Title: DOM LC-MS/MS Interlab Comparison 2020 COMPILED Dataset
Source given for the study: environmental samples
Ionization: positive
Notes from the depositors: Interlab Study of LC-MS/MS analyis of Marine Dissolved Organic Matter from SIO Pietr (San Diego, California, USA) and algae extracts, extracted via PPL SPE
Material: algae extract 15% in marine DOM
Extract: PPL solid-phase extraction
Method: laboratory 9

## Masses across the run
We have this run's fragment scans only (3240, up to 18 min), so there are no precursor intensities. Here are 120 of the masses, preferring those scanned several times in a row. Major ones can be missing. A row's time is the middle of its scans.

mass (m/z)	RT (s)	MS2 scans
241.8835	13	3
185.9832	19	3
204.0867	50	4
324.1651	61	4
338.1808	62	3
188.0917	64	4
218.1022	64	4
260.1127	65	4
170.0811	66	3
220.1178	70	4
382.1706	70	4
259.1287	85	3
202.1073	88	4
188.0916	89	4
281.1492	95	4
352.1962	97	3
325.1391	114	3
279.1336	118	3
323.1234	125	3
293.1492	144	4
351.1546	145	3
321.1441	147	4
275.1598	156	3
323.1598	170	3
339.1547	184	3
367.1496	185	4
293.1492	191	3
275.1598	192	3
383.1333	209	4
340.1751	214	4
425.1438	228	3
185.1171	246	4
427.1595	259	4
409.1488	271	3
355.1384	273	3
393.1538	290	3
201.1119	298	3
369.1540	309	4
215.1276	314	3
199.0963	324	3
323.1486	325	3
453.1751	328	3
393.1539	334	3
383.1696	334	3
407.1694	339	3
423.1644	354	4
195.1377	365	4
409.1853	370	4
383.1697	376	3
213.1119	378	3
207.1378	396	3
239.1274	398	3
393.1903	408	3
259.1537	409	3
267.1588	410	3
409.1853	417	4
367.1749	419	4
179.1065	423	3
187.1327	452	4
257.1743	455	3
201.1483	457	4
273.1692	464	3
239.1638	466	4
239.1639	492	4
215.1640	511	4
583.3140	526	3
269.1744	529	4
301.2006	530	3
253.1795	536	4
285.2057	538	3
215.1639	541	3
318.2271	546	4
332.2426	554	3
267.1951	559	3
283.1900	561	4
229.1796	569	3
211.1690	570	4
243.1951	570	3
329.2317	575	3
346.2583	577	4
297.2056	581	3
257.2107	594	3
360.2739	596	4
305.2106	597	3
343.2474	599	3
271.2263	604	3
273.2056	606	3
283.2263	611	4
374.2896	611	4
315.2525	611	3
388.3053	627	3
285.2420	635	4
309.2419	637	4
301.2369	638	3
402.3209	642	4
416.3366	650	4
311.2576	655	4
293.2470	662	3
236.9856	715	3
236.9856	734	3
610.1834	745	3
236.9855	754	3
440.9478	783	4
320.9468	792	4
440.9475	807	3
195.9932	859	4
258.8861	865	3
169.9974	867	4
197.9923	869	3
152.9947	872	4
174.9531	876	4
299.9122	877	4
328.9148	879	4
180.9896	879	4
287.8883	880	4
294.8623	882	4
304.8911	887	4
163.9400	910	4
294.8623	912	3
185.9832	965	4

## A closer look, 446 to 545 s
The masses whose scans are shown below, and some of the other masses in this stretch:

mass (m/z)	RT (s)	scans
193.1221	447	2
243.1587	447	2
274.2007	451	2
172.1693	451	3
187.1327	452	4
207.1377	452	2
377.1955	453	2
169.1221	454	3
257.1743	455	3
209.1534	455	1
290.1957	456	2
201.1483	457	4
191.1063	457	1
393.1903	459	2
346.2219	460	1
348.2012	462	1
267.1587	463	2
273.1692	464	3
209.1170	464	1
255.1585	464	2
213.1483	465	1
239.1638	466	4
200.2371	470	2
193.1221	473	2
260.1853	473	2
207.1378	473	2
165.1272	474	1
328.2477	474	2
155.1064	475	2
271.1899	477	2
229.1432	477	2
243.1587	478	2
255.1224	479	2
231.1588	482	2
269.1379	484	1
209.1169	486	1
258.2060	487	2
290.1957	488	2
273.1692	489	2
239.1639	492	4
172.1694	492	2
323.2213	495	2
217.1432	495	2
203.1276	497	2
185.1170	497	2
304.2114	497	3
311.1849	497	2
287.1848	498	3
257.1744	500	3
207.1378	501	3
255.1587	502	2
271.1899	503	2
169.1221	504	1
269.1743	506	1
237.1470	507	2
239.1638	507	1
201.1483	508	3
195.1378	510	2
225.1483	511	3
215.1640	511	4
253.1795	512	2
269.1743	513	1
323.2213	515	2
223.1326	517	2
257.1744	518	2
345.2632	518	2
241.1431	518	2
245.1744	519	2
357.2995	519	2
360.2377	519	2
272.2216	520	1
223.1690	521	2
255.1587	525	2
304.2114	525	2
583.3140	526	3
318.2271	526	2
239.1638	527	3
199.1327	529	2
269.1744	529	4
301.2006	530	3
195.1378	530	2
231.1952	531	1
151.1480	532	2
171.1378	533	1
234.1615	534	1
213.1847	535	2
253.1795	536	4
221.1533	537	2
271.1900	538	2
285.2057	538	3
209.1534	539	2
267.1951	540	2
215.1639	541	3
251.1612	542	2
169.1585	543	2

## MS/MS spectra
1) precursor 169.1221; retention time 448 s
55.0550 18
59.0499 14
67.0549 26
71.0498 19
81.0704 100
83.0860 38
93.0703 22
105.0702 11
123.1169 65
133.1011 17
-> The ion is C10H17O2+. Possibly formed in the source. (p = 1.00).
Peak assignments:
- 133.1011: C10H13+ (2 H2O lost)
- 123.1169: C9H15+ (CH2O2 lost)
- 105.0702: C8H9+
- 93.0703: C7H9+ (C3H8O2 lost)
- 83.0860: C6H11+ (C4H6O2 lost)
- 81.0704: C6H9+ (C4H8O2 lost)
- 71.0498: C4H7O+ (C6H10O lost)
- 67.0549: C5H7+ (C5H10O2 lost)
- 59.0499: C3H7O+ (C7H10O lost)
- 55.0550: C4H7+ (C6H10O2 lost)

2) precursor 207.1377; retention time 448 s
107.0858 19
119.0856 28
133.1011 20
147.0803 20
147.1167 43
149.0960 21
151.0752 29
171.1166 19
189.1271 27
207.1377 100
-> The ion is C13H19O2+. (p = 1.00).
Peak assignments:
- 207.1377: C13H19O2+ (precursor)
- 189.1271: C13H17O+ (H2O lost)
- 171.1166: C13H15+ (2 H2O lost)
- 151.0752: C9H11O2+ (C4H8 lost)
- 149.0960: C10H13O+ (C3H6O lost)
- 147.1167: C11H15+ (C2H4O2 lost)
- 147.0803: C10H11O+ (C3H8O lost)
- 133.1011: C10H13+ (C3H6O2 lost)
- 119.0856: C9H11+ (C4H8O2 lost)
- 107.0858: C8H11+ (C5H8O2 lost)

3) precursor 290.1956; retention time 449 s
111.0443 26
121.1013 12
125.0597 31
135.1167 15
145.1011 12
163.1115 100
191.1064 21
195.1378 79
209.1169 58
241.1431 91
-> C14H28NO5+; most likely C14H24O5 as [M+NH4]+. No structure assigned. (p = 0.99).
Peak assignments:
- 241.1431: C13H21O4+
- 209.1169: C12H17O3+
- 195.1378: C12H19O2+
- 191.1064: C12H15O2+
- 163.1115: C11H15O+
- 145.1011: C11H13+
- 135.1167: C10H15+
- 125.0597: C7H9O2+
- 121.1013: C9H13+
- 111.0443: C6H7O2+
Chance of each structure for C14H24O5 [M+NH4]+:
- dimethyl 6-oxododecanedioate, COC(=O)CCCCCC(=O)CCCCC(=O)OC (0.10)
- none of these (0.90)

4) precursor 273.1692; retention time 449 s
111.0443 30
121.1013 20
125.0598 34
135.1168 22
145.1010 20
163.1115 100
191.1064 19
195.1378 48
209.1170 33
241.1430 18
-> C14H25O5+; most likely C14H24O5 as [M+H]+. No structure assigned. (p = 0.97).
Peak assignments:
- 241.1430: C13H21O4+ (CH4O lost)
- 209.1170: C12H17O3+
- 195.1378: C12H19O2+ (C2H6O3 lost)
- 191.1064: C12H15O2+
- 163.1115: C11H15O+
- 145.1010: C11H13+
- 135.1168: C10H15+ (C4H10O5 lost)
- 125.0598: C7H9O2+ (C7H16O3 lost)
- 121.1013: C9H13+ (C5H12O5 lost)
- 111.0443: C6H7O2+ (C8H18O3 lost)

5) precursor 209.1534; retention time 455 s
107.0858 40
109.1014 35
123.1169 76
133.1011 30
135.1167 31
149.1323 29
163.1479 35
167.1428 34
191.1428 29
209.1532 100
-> The ion is C13H21O2+. (p = 1.00).
Peak assignments:
- 209.1532: C13H21O2+ (precursor)
- 191.1428: C13H19O+ (H2O lost)
- 167.1428: C11H19O+ (C2H2O lost)
- 163.1479: C12H19+ (CH2O2 lost)
- 149.1323: C11H17+ (C2H4O2 lost)
- 135.1167: C10H15+ (C3H6O2 lost)
- 133.1011: C10H13+ (C3H8O2 lost)
- 123.1169: C9H15+ (C4H6O2 lost)
- 109.1014: C8H13+ (C5H8O2 lost)
- 107.0858: C8H11+ (C5H10O2 lost)

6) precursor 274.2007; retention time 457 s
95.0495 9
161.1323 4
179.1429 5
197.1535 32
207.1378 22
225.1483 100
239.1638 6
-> C14H28NO4+; most likely C14H24O4 as [M+NH4]+. No structure assigned. (p = 0.98).
Peak assignments:
- 239.1638: C14H23O3+ (H2O + NH3 lost)
- 225.1483: C13H21O3+
- 207.1378: C13H19O2+
- 197.1535: C12H21O2+ (C2H7NO2 lost)
- 179.1429: C12H19O+
- 161.1323: C12H17+
- 95.0495: C6H7O+

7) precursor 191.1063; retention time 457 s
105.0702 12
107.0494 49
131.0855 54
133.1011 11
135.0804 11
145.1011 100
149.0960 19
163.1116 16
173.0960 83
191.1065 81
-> The ion is C12H15O2+. (p = 1.00).
Peak assignments:
- 191.1065: C12H15O2+ (precursor)
- 173.0960: C12H13O+ (H2O lost)
- 163.1116: C11H15O+ (CO lost)
- 149.0960: C10H13O+ (C2H2O lost)
- 145.1011: C11H13+ (CH2O2 lost)
- 135.0804: C9H11O+ (C3H4O lost)
- 133.1011: C10H13+ (C2H2O2 lost)
- 131.0855: C10H11+ (C2H4O2 lost)
- 107.0494: C7H7O+ (C5H8O lost)
- 105.0702: C8H9+ (C4H6O2 lost)

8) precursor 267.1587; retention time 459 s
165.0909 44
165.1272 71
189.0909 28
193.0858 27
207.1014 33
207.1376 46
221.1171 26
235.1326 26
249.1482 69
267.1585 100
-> The ion is C15H23O4+. (p = 1.00).
Peak assignments:
- 267.1585: C15H23O4+ (precursor)
- 249.1482: C15H21O3+ (H2O lost)
- 235.1326: C14H19O3+ (CH4O lost)
- 221.1171: C13H17O3+ (C2H6O lost)
- 207.1376: C13H19O2+ (C2H4O2 lost)
- 207.1014: C12H15O3+ (C3H8O lost)
- 193.0858: C11H13O3+ (C4H10O lost)
- 189.0909: C12H13O2+
- 165.1272: C11H17O+ (C4H6O3 lost)
- 165.0909: C10H13O2+ (C5H10O2 lost)
Chance of each structure:
- Dihydroartemisinin, CC1CCC2C(C)C(O)OC3OC4(C)CCC1C32OO4 as [M+H-H2O]+ (0.16)
- CC1=COC2OC3(C)CCC4C(C)CCC1C24OO3 as [M+H]+ (0.05)
- CC(=O)OC(C=CC1=CCC(C)(C)CC1)OC(C)=O as [M+H]+ (0.05)
- none of these (0.74)

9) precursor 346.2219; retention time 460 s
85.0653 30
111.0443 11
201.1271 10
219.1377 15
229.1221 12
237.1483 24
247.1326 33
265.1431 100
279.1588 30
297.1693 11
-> C17H32NO6+; most likely C17H28O6 as [M+NH4]+. No structure assigned. (p = 0.98).
Peak assignments:
- 297.1693: C16H25O5+
- 279.1588: C16H23O4+
- 265.1431: C15H21O4+
- 247.1326: C15H19O3+
- 237.1483: C14H21O3+
- 229.1221: C15H17O2+
- 219.1377: C14H19O2+
- 201.1271: C14H17O+
- 111.0443: C6H7O2+
- 85.0653: C5H9O+

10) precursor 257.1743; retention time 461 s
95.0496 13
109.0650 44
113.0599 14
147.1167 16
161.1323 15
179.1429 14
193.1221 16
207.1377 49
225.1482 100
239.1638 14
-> Appears at about the same time as scan 6, and the two masses fit one molecule, C14H24O4, as [M+NH4]+ there and [M+H]+ here. So this ion is probably C14H25O4+.
Peak assignments:
- 239.1638: C14H23O3+ (H2O lost)
- 225.1482: C13H21O3+ (CH4O lost)
- 207.1377: C13H19O2+
- 193.1221: C12H17O2+
- 179.1429: C12H19O+ (C2H6O3 lost)
- 161.1323: C12H17+
- 147.1167: C11H15+
- 113.0599: C6H9O2+ (C8H16O2 lost)
- 109.0650: C7H9O+ (C7H16O3 lost)
- 95.0496: C6H7O+ (C8H18O3 lost)

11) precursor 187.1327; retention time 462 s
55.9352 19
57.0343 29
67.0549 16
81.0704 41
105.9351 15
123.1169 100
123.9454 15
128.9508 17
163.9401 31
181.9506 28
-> C10H19O3+; most likely C10H18O3 as [M+H]+. No structure assigned. (p = 0.98).
Peak assignments:
- 123.1169: C9H15+ (CH2O2 + H2O lost)
- 81.0704: C6H9+ (C4H10O3 lost)
- 67.0549: C5H7+ (C5H12O3 lost)
- 57.0343: C3H5O+ (C7H14O2 lost)
Chance of each structure for C10H18O3 [M+H]+:
- Cyclobutyrol, CCC(C(=O)O)C1(O)CCCCC1 (0.06)
- 6-Hydroxy-3-isopropenyl-heptanoate, C=C(C)C(CCC(C)O)CC(=O)O (0.03)
- none of these (0.91)

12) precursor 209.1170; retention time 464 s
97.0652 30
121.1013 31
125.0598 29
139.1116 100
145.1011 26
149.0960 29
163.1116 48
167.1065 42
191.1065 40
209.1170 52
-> The ion is C12H17O3+. (p = 1.00).
Peak assignments:
- 209.1170: C12H17O3+ (precursor)
- 191.1065: C12H15O2+ (H2O lost)
- 167.1065: C10H15O2+ (C2H2O lost)
- 163.1116: C11H15O+ (CH2O2 lost)
- 149.0960: C10H13O+ (C2H4O2 lost)
- 145.1011: C11H13+ (CH2O2 + H2O lost)
- 139.1116: C9H15O+ (C3H2O2 lost)
- 125.0598: C7H9O2+ (C5H8O lost)
- 121.1013: C9H13+ (C3H4O3 lost)
- 97.0652: C6H9O+ (C6H8O2 lost)

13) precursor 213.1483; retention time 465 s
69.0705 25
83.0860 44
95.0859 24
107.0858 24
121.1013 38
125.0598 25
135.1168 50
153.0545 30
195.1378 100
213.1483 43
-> The ion is C12H21O3+. (p = 1.00).
Peak assignments:
- 213.1483: C12H21O3+ (precursor)
- 195.1378: C12H19O2+ (H2O lost)
- 135.1168: C10H15+ (C2H6O3 lost)
- 125.0598: C7H9O2+ (C5H12O lost)
- 121.1013: C9H13+ (C3H8O3 lost)
- 107.0858: C8H11+ (C4H10O3 lost)
- 95.0859: C7H11+ (C5H10O3 lost)
- 83.0860: C6H11+ (C6H10O3 lost)
- 69.0705: C5H9+ (C7H12O3 lost)

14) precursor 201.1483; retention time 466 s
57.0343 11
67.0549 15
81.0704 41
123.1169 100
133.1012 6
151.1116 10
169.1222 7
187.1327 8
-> C11H21O3+; most likely C11H20O3 as [M+H]+. No structure assigned. (p = 0.98).
Peak assignments:
- 187.1327: C10H19O3+ (CH2 lost)
- 169.1222: C10H17O2+ (CH4O lost)
- 151.1116: C10H15O+
- 133.1012: C10H13+
- 123.1169: C9H15+ (C2H6O3 lost)
- 81.0704: C6H9+ (C5H12O3 lost)
- 67.0549: C5H7+ (C6H14O3 lost)
- 57.0343: C3H5O+ (C8H16O2 lost)

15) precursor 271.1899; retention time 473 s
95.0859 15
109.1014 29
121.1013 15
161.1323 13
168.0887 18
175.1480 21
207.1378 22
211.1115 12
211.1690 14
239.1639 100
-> C15H27O4+; most likely C15H26O4 as [M+H]+. No structure assigned. (p = 0.94).
Peak assignments:
- 239.1639: C14H23O3+ (CH4O lost)
- 211.1690: C13H23O2+ (C2H4O2 lost)
- 207.1378: C13H19O2+
- 175.1480: C13H19+
- 161.1323: C12H17+
- 121.1013: C9H13+ (C6H14O4 lost)
- 109.1014: C8H13+ (C7H14O4 lost)
- 95.0859: C7H11+ (C8H16O4 lost)

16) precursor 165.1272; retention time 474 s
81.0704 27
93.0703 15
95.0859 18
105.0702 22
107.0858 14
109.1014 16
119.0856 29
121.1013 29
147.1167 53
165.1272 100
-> The ion is C11H17O+. (p = 1.00). Class: Organooxygen compounds.
Peak assignments:
- 165.1272: C11H17O+ (precursor)
- 147.1167: C11H15+ (H2O lost)
- 121.1013: C9H13+ (C2H4O lost)
- 119.0856: C9H11+ (C2H6O lost)
- 109.1014: C8H13+ (C3H4O lost)
- 107.0858: C8H11+ (C3H6O lost)
- 105.0702: C8H9+ (C3H8O lost)
- 95.0859: C7H11+ (C4H6O lost)
- 93.0703: C7H9+ (C4H8O lost)
- 81.0704: C6H9+ (C5H8O lost)

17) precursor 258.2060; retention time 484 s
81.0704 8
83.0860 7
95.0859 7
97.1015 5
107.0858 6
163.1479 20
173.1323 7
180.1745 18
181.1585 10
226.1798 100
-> C14H28NO3+; most likely C14H27NO3 as [M+H]+. No structure assigned. (p = 0.99). Class: Fatty Acyls.
Peak assignments:
- 226.1798: C13H24NO2+ (CH4O lost)
- 181.1585: C12H21O+ (C2H7NO2 lost)
- 180.1745: C12H22N+ (C2H6O3 lost)
- 173.1323: C13H17+
- 163.1479: C12H19+
- 107.0858: C8H11+
- 97.1015: C7H13+ (C7H15NO3 lost)
- 95.0859: C7H11+ (C7H17NO3 lost)
- 83.0860: C6H11+ (C8H17NO3 lost)
- 81.0704: C6H9+ (C8H19NO3 lost)
Chance of each structure for C14H27NO3 [M+H]+:
- COC(=O)CCCCCCCCCCCC(N)=O (in silico) (0.09)
- 14-amino-14-oxotetradecanoic acid, NC(=O)CCCCCCCCCCCCC(=O)O (in silico) (0.03)
- none of these (0.88)

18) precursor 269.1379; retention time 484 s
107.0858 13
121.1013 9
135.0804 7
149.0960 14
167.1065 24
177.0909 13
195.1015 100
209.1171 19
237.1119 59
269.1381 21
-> C14H21O5+; most likely C14H20O5 as [M+H]+. No structure assigned. (p = 0.97).
Peak assignments:
- 269.1381: C14H21O5+ (precursor)
- 237.1119: C13H17O4+ (CH4O lost)
- 209.1171: C12H17O3+ (C2H4O2 lost)
- 195.1015: C11H15O3+ (C3H6O2 lost)
- 177.0909: C11H13O2+ (C3H8O3 lost)
- 167.1065: C10H15O2+ (C4H6O3 lost)
- 149.0960: C10H13O+ (C4H8O4 lost)
- 135.0804: C9H11O+ (C5H10O4 lost)
- 121.1013: C9H13+ (C5H8O5 lost)
- 107.0858: C8H11+ (C6H10O5 lost)

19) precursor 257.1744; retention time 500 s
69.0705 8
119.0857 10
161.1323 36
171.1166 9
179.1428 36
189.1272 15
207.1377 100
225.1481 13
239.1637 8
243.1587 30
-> C14H25O4+; most likely C14H24O4 as [M+H]+. No structure assigned. (p = 0.97).
Peak assignments:
- 243.1587: C13H23O4+ (CH2 lost)
- 239.1637: C14H23O3+ (H2O lost)
- 225.1481: C13H21O3+ (CH4O lost)
- 207.1377: C13H19O2+
- 189.1272: C13H17O+
- 179.1428: C12H19O+ (C2H6O3 lost)
- 171.1166: C13H15+
- 161.1323: C12H17+
- 119.0857: C9H11+
- 69.0705: C5H9+ (C9H16O4 lost)

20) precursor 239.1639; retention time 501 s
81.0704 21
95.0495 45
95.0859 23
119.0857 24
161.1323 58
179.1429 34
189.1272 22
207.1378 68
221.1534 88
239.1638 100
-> The ion is C14H23O3+. (p = 1.00).
Peak assignments:
- 239.1638: C14H23O3+ (precursor)
- 221.1534: C14H21O2+ (H2O lost)
- 207.1378: C13H19O2+ (CH4O lost)
- 189.1272: C13H17O+
- 179.1429: C12H19O+ (C2H4O2 lost)
- 161.1323: C12H17+ (C2H6O3 lost)
- 119.0857: C9H11+ (C5H12O3 lost)
- 95.0859: C7H11+ (C7H12O3 lost)
- 95.0495: C6H7O+ (C8H16O2 lost)
- 81.0704: C6H9+ (C8H14O3 lost)

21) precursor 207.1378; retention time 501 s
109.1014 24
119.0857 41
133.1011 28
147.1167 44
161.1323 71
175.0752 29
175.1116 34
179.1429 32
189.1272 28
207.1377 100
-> The ion is C13H19O2+. (p = 1.00).
Peak assignments:
- 207.1377: C13H19O2+ (precursor)
- 189.1272: C13H17O+ (H2O lost)
- 179.1429: C12H19O+ (CO lost)
- 175.1116: C12H15O+ (CH4O lost)
- 161.1323: C12H17+ (CH2O2 lost)
- 147.1167: C11H15+ (C2H4O2 lost)
- 133.1011: C10H13+ (C3H6O2 lost)
- 119.0857: C9H11+ (C4H8O2 lost)
- 109.1014: C8H13+ (C5H6O2 lost)

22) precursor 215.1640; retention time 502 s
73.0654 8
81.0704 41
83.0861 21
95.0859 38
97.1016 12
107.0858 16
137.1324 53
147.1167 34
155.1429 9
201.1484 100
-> C12H23O3+; most likely C12H22O3 as [M+H]+. No structure assigned. (p = 1.00).
Peak assignments:
- 201.1484: C11H21O3+ (CH2 lost)
- 155.1429: C10H19O+ (C2H4O2 lost)
- 147.1167: C11H15+
- 137.1324: C10H17+ (C2H6O3 lost)
- 107.0858: C8H11+
- 97.1016: C7H13+ (C5H10O3 lost)
- 95.0859: C7H11+ (C5H12O3 lost)
- 83.0861: C6H11+ (C6H12O3 lost)
- 81.0704: C6H9+ (C6H14O3 lost)
- 73.0654: C4H9O+ (C8H14O2 lost)

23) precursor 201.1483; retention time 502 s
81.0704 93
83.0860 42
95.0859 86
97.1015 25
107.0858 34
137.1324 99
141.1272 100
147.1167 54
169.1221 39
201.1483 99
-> The ion is C11H21O3+. Possibly formed in the source. (p = 1.00).
Peak assignments:
- 201.1483: C11H21O3+ (precursor)
- 169.1221: C10H17O2+ (CH4O lost)
- 147.1167: C11H15+ (3 H2O lost)
- 141.1272: C9H17O+ (C2H4O2 lost)
- 137.1324: C10H17+ (CH2O2 + H2O lost)
- 107.0858: C8H11+
- 97.1015: C7H13+ (C4H8O3 lost)
- 95.0859: C7H11+ (C4H10O3 lost)
- 83.0860: C6H11+ (C5H10O3 lost)
- 81.0704: C6H9+ (C5H12O3 lost)

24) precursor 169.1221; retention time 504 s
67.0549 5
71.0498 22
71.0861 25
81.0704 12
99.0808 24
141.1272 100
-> The ion is C10H17O2+. (p = 1.00).
Peak assignments:
- 141.1272: C9H17O+ (CO lost)
- 99.0808: C6H11O+ (C4H6O lost)
- 81.0704: C6H9+ (C4H8O2 lost)
- 71.0861: C5H11+ (C5H6O2 lost)
- 71.0498: C4H7O+ (C6H10O lost)
- 67.0549: C5H7+ (C5H10O2 lost)

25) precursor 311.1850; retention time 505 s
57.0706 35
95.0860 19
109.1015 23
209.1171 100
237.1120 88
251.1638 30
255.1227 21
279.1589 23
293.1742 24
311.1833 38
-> The ion is C17H27O5+. (p = 0.96).
Peak assignments:
- 311.1833: C17H27O5+ (precursor)
- 279.1589: C16H23O4+ (CH4O lost)
- 255.1227: C13H19O5+ (C4H8 lost)
- 251.1638: C15H23O3+ (C2H4O2 lost)
- 237.1120: C13H17O4+ (C4H10O lost)
- 209.1171: C12H17O3+ (C5H10O2 lost)
- 109.1015: C8H13+
- 95.0860: C7H11+
- 57.0706: C4H9+

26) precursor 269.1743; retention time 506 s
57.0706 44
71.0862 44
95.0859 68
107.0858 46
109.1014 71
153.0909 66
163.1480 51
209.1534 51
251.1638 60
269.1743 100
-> The ion is C15H25O4+. (p = 1.00).
Peak assignments:
- 269.1743: C15H25O4+ (precursor)
- 251.1638: C15H23O3+ (H2O lost)
- 209.1534: C13H21O2+ (C2H4O2 lost)
- 163.1480: C12H19+ (C3H6O4 lost)
- 153.0909: C9H13O2+ (C6H12O2 lost)
- 109.1014: C8H13+ (C7H12O4 lost)
- 107.0858: C8H11+ (C7H14O4 lost)
- 95.0859: C7H11+ (C8H14O4 lost)
- 71.0862: C5H11+ (C10H14O4 lost)
- 57.0706: C4H9+

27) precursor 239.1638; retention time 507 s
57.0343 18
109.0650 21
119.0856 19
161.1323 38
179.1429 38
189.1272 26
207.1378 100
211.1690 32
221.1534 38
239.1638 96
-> The ion is C14H23O3+. (p = 1.00).
Peak assignments:
- 239.1638: C14H23O3+ (precursor)
- 221.1534: C14H21O2+ (H2O lost)
- 211.1690: C13H23O2+ (CO lost)
- 207.1378: C13H19O2+ (CH4O lost)
- 189.1272: C13H17O+
- 179.1429: C12H19O+ (C2H4O2 lost)
- 161.1323: C12H17+ (C2H6O3 lost)
- 119.0856: C9H11+ (C5H12O3 lost)
- 109.0650: C7H9O+ (C7H14O2 lost)
- 57.0343: C3H5O+ (C11H18O2 lost)

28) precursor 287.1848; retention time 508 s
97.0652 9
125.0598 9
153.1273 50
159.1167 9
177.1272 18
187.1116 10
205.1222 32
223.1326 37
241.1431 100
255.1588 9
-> C15H27O5+; most likely C15H26O5 as [M+H]+. No structure assigned. (p = 0.99).
Peak assignments:
- 255.1588: C14H23O4+ (CH4O lost)
- 241.1431: C13H21O4+ (C2H6O lost)
- 223.1326: C13H19O3+
- 205.1222: C13H17O2+
- 187.1116: C13H15O+
- 177.1272: C12H17O+
- 159.1167: C12H15+
- 153.1273: C10H17O+ (C5H10O4 lost)
- 125.0598: C7H9O2+ (C8H18O3 lost)
- 97.0652: C6H9O+ (C9H18O4 lost)

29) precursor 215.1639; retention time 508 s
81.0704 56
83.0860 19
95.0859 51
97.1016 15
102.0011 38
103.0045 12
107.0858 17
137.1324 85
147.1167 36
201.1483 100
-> C12H23O3+; most likely C12H22O3 as [M+H]+. No structure assigned. (p = 0.97).
Peak assignments:
- 201.1483: C11H21O3+ (CH2 lost)
- 147.1167: C11H15+
- 137.1324: C10H17+ (C2H6O3 lost)
- 107.0858: C8H11+
- 97.1016: C7H13+ (C5H10O3 lost)
- 95.0859: C7H11+ (C5H12O3 lost)
- 83.0860: C6H11+ (C6H12O3 lost)
- 81.0704: C6H9+ (C6H14O3 lost)

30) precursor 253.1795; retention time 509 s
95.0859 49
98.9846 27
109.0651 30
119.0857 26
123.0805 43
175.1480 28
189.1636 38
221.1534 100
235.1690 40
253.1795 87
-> The ion is C15H25O3+. (p = 1.00).
Peak assignments:
- 253.1795: C15H25O3+ (precursor)
- 235.1690: C15H23O2+ (H2O lost)
- 221.1534: C14H21O2+ (CH4O lost)
- 189.1636: C14H21+ (CH2O2 + H2O lost)
- 175.1480: C13H19+ (C2H6O3 lost)
- 123.0805: C8H11O+ (C7H14O2 lost)
- 119.0857: C9H11+ (C6H14O3 lost)
- 109.0651: C7H9O+ (C8H16O2 lost)
- 95.0859: C7H11+ (C8H14O3 lost)

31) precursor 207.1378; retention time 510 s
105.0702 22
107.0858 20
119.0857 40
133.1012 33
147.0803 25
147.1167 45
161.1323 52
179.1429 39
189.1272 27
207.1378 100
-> The ion is C13H19O2+. (p = 1.00).
Peak assignments:
- 207.1378: C13H19O2+ (precursor)
- 189.1272: C13H17O+ (H2O lost)
- 179.1429: C12H19O+ (CO lost)
- 161.1323: C12H17+ (CH2O2 lost)
- 147.1167: C11H15+ (C2H4O2 lost)
- 147.0803: C10H11O+ (C3H8O lost)
- 133.1012: C10H13+ (C3H6O2 lost)
- 119.0857: C9H11+ (C4H8O2 lost)
- 107.0858: C8H11+ (C5H8O2 lost)
- 105.0702: C8H9+ (C5H10O2 lost)

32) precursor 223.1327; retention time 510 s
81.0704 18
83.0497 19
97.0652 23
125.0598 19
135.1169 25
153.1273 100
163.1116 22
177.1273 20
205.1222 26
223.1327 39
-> The ion is C13H19O3+. (p = 1.00).
Peak assignments:
- 223.1327: C13H19O3+ (precursor)
- 205.1222: C13H17O2+ (H2O lost)
- 177.1273: C12H17O+ (CH2O2 lost)
- 163.1116: C11H15O+ (C2H4O2 lost)
- 153.1273: C10H17O+ (C3H2O2 lost)
- 135.1169: C10H15+ (C3H4O3 lost)
- 125.0598: C7H9O2+ (C6H10O lost)
- 97.0652: C6H9O+ (C7H10O2 lost)
- 83.0497: C5H7O+ (C8H12O2 lost)
- 81.0704: C6H9+ (C7H10O3 lost)

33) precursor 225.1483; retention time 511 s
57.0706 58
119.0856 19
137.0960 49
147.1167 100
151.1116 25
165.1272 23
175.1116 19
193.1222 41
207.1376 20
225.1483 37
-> The ion is C13H21O3+. (p = 1.00).
Peak assignments:
- 225.1483: C13H21O3+ (precursor)
- 207.1376: C13H19O2+ (H2O lost)
- 193.1222: C12H17O2+ (CH4O lost)
- 175.1116: C12H15O+
- 165.1272: C11H17O+ (C2H4O2 lost)
- 151.1116: C10H15O+ (C3H6O2 lost)
- 147.1167: C11H15+ (C2H6O3 lost)
- 137.0960: C9H13O+ (C4H8O2 lost)
- 119.0856: C9H11+ (C4H10O3 lost)
- 57.0706: C4H9+ (C9H12O3 lost)

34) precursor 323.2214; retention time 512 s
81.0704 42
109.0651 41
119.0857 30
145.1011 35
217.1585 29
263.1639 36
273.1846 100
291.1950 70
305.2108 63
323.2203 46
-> The ion is C19H31O4+. (p = 1.00).
Peak assignments:
- 323.2203: C19H31O4+ (precursor)
- 273.1846: C18H25O2+
- 263.1639: C16H23O3+ (C3H8O lost)
- 217.1585: C15H21O+ (C4H10O3 lost)
- 145.1011: C11H13+ (C8H18O4 lost)
- 119.0857: C9H11+
- 109.0651: C7H9O+
- 81.0704: C6H9+

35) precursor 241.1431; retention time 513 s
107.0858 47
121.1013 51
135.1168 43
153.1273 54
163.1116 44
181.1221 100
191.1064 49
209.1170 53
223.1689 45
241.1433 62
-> The ion is C13H21O4+. (p = 0.99).
Peak assignments:
- 241.1433: C13H21O4+ (precursor)
- 209.1170: C12H17O3+ (CH4O lost)
- 191.1064: C12H15O2+
- 181.1221: C11H17O2+ (C2H4O2 lost)
- 163.1116: C11H15O+ (C2H6O3 lost)
- 153.1273: C10H17O+ (C3H4O3 lost)
- 135.1168: C10H15+ (C3H6O4 lost)
- 121.1013: C9H13+ (C4H8O4 lost)
- 107.0858: C8H11+ (C5H10O4 lost)

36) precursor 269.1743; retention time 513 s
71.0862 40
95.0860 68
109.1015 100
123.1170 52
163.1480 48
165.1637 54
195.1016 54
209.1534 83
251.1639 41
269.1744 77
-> The ion is C15H25O4+. (p = 1.00).
Peak assignments:
- 269.1744: C15H25O4+ (precursor)
- 251.1639: C15H23O3+ (H2O lost)
- 209.1534: C13H21O2+ (C2H4O2 lost)
- 195.1016: C11H15O3+ (C4H10O lost)
- 165.1637: C12H21+ (C3H4O4 lost)
- 163.1480: C12H19+ (C3H6O4 lost)
- 123.1170: C9H15+ (C6H10O4 lost)
- 109.1015: C8H13+ (C7H12O4 lost)
- 95.0860: C7H11+ (C8H14O4 lost)
- 71.0862: C5H11+ (C10H14O4 lost)

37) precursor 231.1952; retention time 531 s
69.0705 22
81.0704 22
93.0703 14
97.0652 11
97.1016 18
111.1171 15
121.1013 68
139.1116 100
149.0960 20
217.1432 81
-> C13H27O3+; most likely C13H26O3 as [M+H]+. No structure assigned. (p = 0.94).
Peak assignments:
- 121.1013: C9H13+
- 111.1171: C8H15+ (C5H12O3 lost)
- 97.1016: C7H13+ (C6H14O3 lost)
- 97.0652: C6H9O+
- 93.0703: C7H9+
- 81.0704: C6H9+
- 69.0705: C5H9+ (C8H18O3 lost)

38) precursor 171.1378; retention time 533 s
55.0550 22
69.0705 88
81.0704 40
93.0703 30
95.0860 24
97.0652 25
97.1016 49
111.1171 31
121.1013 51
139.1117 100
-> Tentatively the lipid FA 9:1 methyl ester (C10H18O2, [M+H]+). (p = 0.52).
Peak assignments:
- 139.1117: C9H15O+ (CH4O lost)
- 121.1013: C9H13+
- 111.1171: C8H15+ (C2H4O2 lost)
- 97.1016: C7H13+ (C3H6O2 lost)
- 97.0652: C6H9O+ (C4H10O lost)
- 95.0860: C7H11+ (C3H8O2 lost)
- 93.0703: C7H9+
- 81.0704: C6H9+ (C4H10O2 lost)
- 69.0705: C5H9+ (C5H10O2 lost)
- 55.0550: C4H7+ (C6H12O2 lost)

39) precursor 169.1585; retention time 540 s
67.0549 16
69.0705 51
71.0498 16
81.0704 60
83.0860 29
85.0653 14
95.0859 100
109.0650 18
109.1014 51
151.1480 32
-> C11H21O+; most likely C11H20O as [M+H]+. No structure assigned. (p = 0.87).
Peak assignments:
- 151.1480: C11H19+ (H2O lost)
- 109.1014: C8H13+ (C3H8O lost)
- 95.0859: C7H11+ (C4H10O lost)
- 85.0653: C5H9O+ (C6H12 lost)
- 83.0860: C6H11+ (C5H10O lost)
- 81.0704: C6H9+ (C5H12O lost)
- 71.0498: C4H7O+ (C7H14 lost)
- 69.0705: C5H9+ (C6H12O lost)
- 67.0549: C5H7+ (C6H14O lost)
Chance of each structure for C11H20O [M+H]+:
- 4,8-Dimethylnona-3,7-dien-2-ol, CC(C)=CCCC(C)=CC(C)O (0.05)
- 5,7-dimethylnon-5-en-2-one, CCC(C)C=C(C)CCC(C)=O (0.05)
- 6,8-dimethylnon-5-en-2-one, CC(=O)CCC=C(C)CC(C)C (0.05)
- 5-methyldec-5-en-2-one, CCCCC=C(C)CCC(C)=O (0.05)
- none of these (0.80)

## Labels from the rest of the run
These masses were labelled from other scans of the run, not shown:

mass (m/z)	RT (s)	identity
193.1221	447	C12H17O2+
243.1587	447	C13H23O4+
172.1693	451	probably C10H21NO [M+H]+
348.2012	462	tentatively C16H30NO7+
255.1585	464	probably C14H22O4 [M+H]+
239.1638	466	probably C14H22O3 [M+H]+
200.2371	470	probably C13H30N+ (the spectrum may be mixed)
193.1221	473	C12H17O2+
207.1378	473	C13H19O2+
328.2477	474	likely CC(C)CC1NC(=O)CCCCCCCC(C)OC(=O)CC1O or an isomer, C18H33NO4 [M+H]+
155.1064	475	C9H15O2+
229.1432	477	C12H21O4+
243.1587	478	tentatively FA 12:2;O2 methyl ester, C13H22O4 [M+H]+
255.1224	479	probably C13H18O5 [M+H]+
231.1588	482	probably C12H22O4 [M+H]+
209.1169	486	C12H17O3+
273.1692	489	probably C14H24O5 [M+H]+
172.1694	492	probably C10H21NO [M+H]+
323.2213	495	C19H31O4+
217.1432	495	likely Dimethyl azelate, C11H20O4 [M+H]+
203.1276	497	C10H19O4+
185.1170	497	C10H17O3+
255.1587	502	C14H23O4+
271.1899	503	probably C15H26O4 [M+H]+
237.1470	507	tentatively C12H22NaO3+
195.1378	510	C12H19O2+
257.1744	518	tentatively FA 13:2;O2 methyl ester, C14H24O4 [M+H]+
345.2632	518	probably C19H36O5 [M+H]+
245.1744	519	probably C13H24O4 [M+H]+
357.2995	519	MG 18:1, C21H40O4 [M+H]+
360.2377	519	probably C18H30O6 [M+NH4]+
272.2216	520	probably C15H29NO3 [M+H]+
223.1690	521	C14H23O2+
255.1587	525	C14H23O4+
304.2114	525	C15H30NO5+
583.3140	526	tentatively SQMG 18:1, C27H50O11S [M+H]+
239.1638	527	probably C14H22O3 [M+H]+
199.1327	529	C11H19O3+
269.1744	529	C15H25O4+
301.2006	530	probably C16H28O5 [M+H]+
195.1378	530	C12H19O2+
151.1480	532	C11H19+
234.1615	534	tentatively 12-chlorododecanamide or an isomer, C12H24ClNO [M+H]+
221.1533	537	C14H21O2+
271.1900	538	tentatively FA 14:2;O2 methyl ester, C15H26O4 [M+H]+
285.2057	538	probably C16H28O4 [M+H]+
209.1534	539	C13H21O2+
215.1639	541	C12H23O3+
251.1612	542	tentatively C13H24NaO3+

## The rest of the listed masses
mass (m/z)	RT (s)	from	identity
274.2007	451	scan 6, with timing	probably [M+NH4]+ of the molecule that gives 257.1743 (C14H24O4)
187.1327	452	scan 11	probably C10H18O3 [M+H]+
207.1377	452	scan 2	C13H19O2+
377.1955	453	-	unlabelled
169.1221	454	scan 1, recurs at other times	C10H17O2+ (perhaps background, or a peak's tail)
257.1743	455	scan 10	probably C14H24O4 [M+H]+
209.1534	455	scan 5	C13H21O2+
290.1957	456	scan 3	probably C14H24O5 [M+NH4]+
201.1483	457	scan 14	probably C11H20O3 [M+H]+
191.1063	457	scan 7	C12H15O2+
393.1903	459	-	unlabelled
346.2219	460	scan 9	probably C17H28O6 [M+NH4]+
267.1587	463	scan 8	C15H23O4+
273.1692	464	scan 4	probably C14H24O5 [M+H]+
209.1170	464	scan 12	C12H17O3+
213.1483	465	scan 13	C12H21O3+
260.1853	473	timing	probably [M+NH4]+ of the molecule that gives 243.1587 (tentatively FA 12:2;O2 methyl ester)
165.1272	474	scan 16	C11H17O+
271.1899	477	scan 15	probably C15H26O4 [M+H]+
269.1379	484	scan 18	probably C14H20O5 [M+H]+
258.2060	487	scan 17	probably C14H27NO3 [M+H]+
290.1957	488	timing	probably [M+NH4]+ of the molecule that gives 273.1692 (C14H24O5)
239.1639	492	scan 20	C14H23O3+
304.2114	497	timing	probably [M+NH4]+ of the molecule that gives 287.1848 (C15H26O5)
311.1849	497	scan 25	C17H27O5+
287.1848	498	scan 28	probably C15H26O5 [M+H]+
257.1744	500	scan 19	probably C14H24O4 [M+H]+
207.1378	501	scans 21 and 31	C13H19O2+
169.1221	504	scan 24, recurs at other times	C10H17O2+ (perhaps background, or a peak's tail)
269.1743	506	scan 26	C15H25O4+
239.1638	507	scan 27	C14H23O3+
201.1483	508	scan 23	C11H21O3+
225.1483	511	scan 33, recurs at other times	C13H21O3+ (perhaps background, or a peak's tail)
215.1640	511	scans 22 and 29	probably C12H22O3 [M+H]+
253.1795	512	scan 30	C15H25O3+
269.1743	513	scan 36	C15H25O4+
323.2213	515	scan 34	C19H31O4+
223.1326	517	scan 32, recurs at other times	C13H19O3+ (perhaps background, or a peak's tail)
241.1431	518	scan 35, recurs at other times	C13H21O4+ (perhaps background, or a peak's tail)
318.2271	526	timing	probably [M+NH4]+ of the molecule that gives 301.2006 (C16H28O5)
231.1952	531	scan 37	probably C13H26O3 [M+H]+
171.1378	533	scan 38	tentatively FA 9:1 methyl ester, C10H18O2 [M+H]+
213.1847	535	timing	probably [M+H-H2O]+ of the molecule that gives 231.1952 (C13H26O3)
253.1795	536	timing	probably [M+H-H2O]+ of the molecule that gives 271.1900 (tentatively FA 14:2;O2 methyl ester)
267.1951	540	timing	probably [M+H-H2O]+ of the molecule that gives 285.2057 (C16H28O4)
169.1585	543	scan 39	probably C11H20O [M+H]+

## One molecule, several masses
- At 455 s, 2 masses probably come from one molecule, C14H24O4: 257.1743 [M+H]+ and 274.2007 [M+NH4]+.
- At 478 s, 2 masses probably come from one molecule, tentatively FA 12:2;O2 methyl ester (C13H22O4): 243.1587 [M+H]+ and 260.1853 [M+NH4]+.
- At 489 s, 2 masses probably come from one molecule, C14H24O5: 273.1692 [M+H]+ and 290.1957 [M+NH4]+.
- At 498 s, 2 masses probably come from one molecule, C15H26O5: 287.1848 [M+H]+ and 304.2114 [M+NH4]+.
- At 530 s, 2 masses probably come from one molecule, C16H28O5: 301.2006 [M+H]+ and 318.2271 [M+NH4]+.
- At 531 s, 2 masses probably come from one molecule, C13H26O3: 231.1952 [M+H]+ and 213.1847 [M+H-H2O]+.
- At 538 s, 2 masses probably come from one molecule, tentatively FA 14:2;O2 methyl ester (C15H26O4): 271.1900 [M+H]+ and 253.1795 [M+H-H2O]+.
- At 538 s, 2 masses probably come from one molecule, C16H28O4: 285.2057 [M+H]+ and 267.1951 [M+H-H2O]+.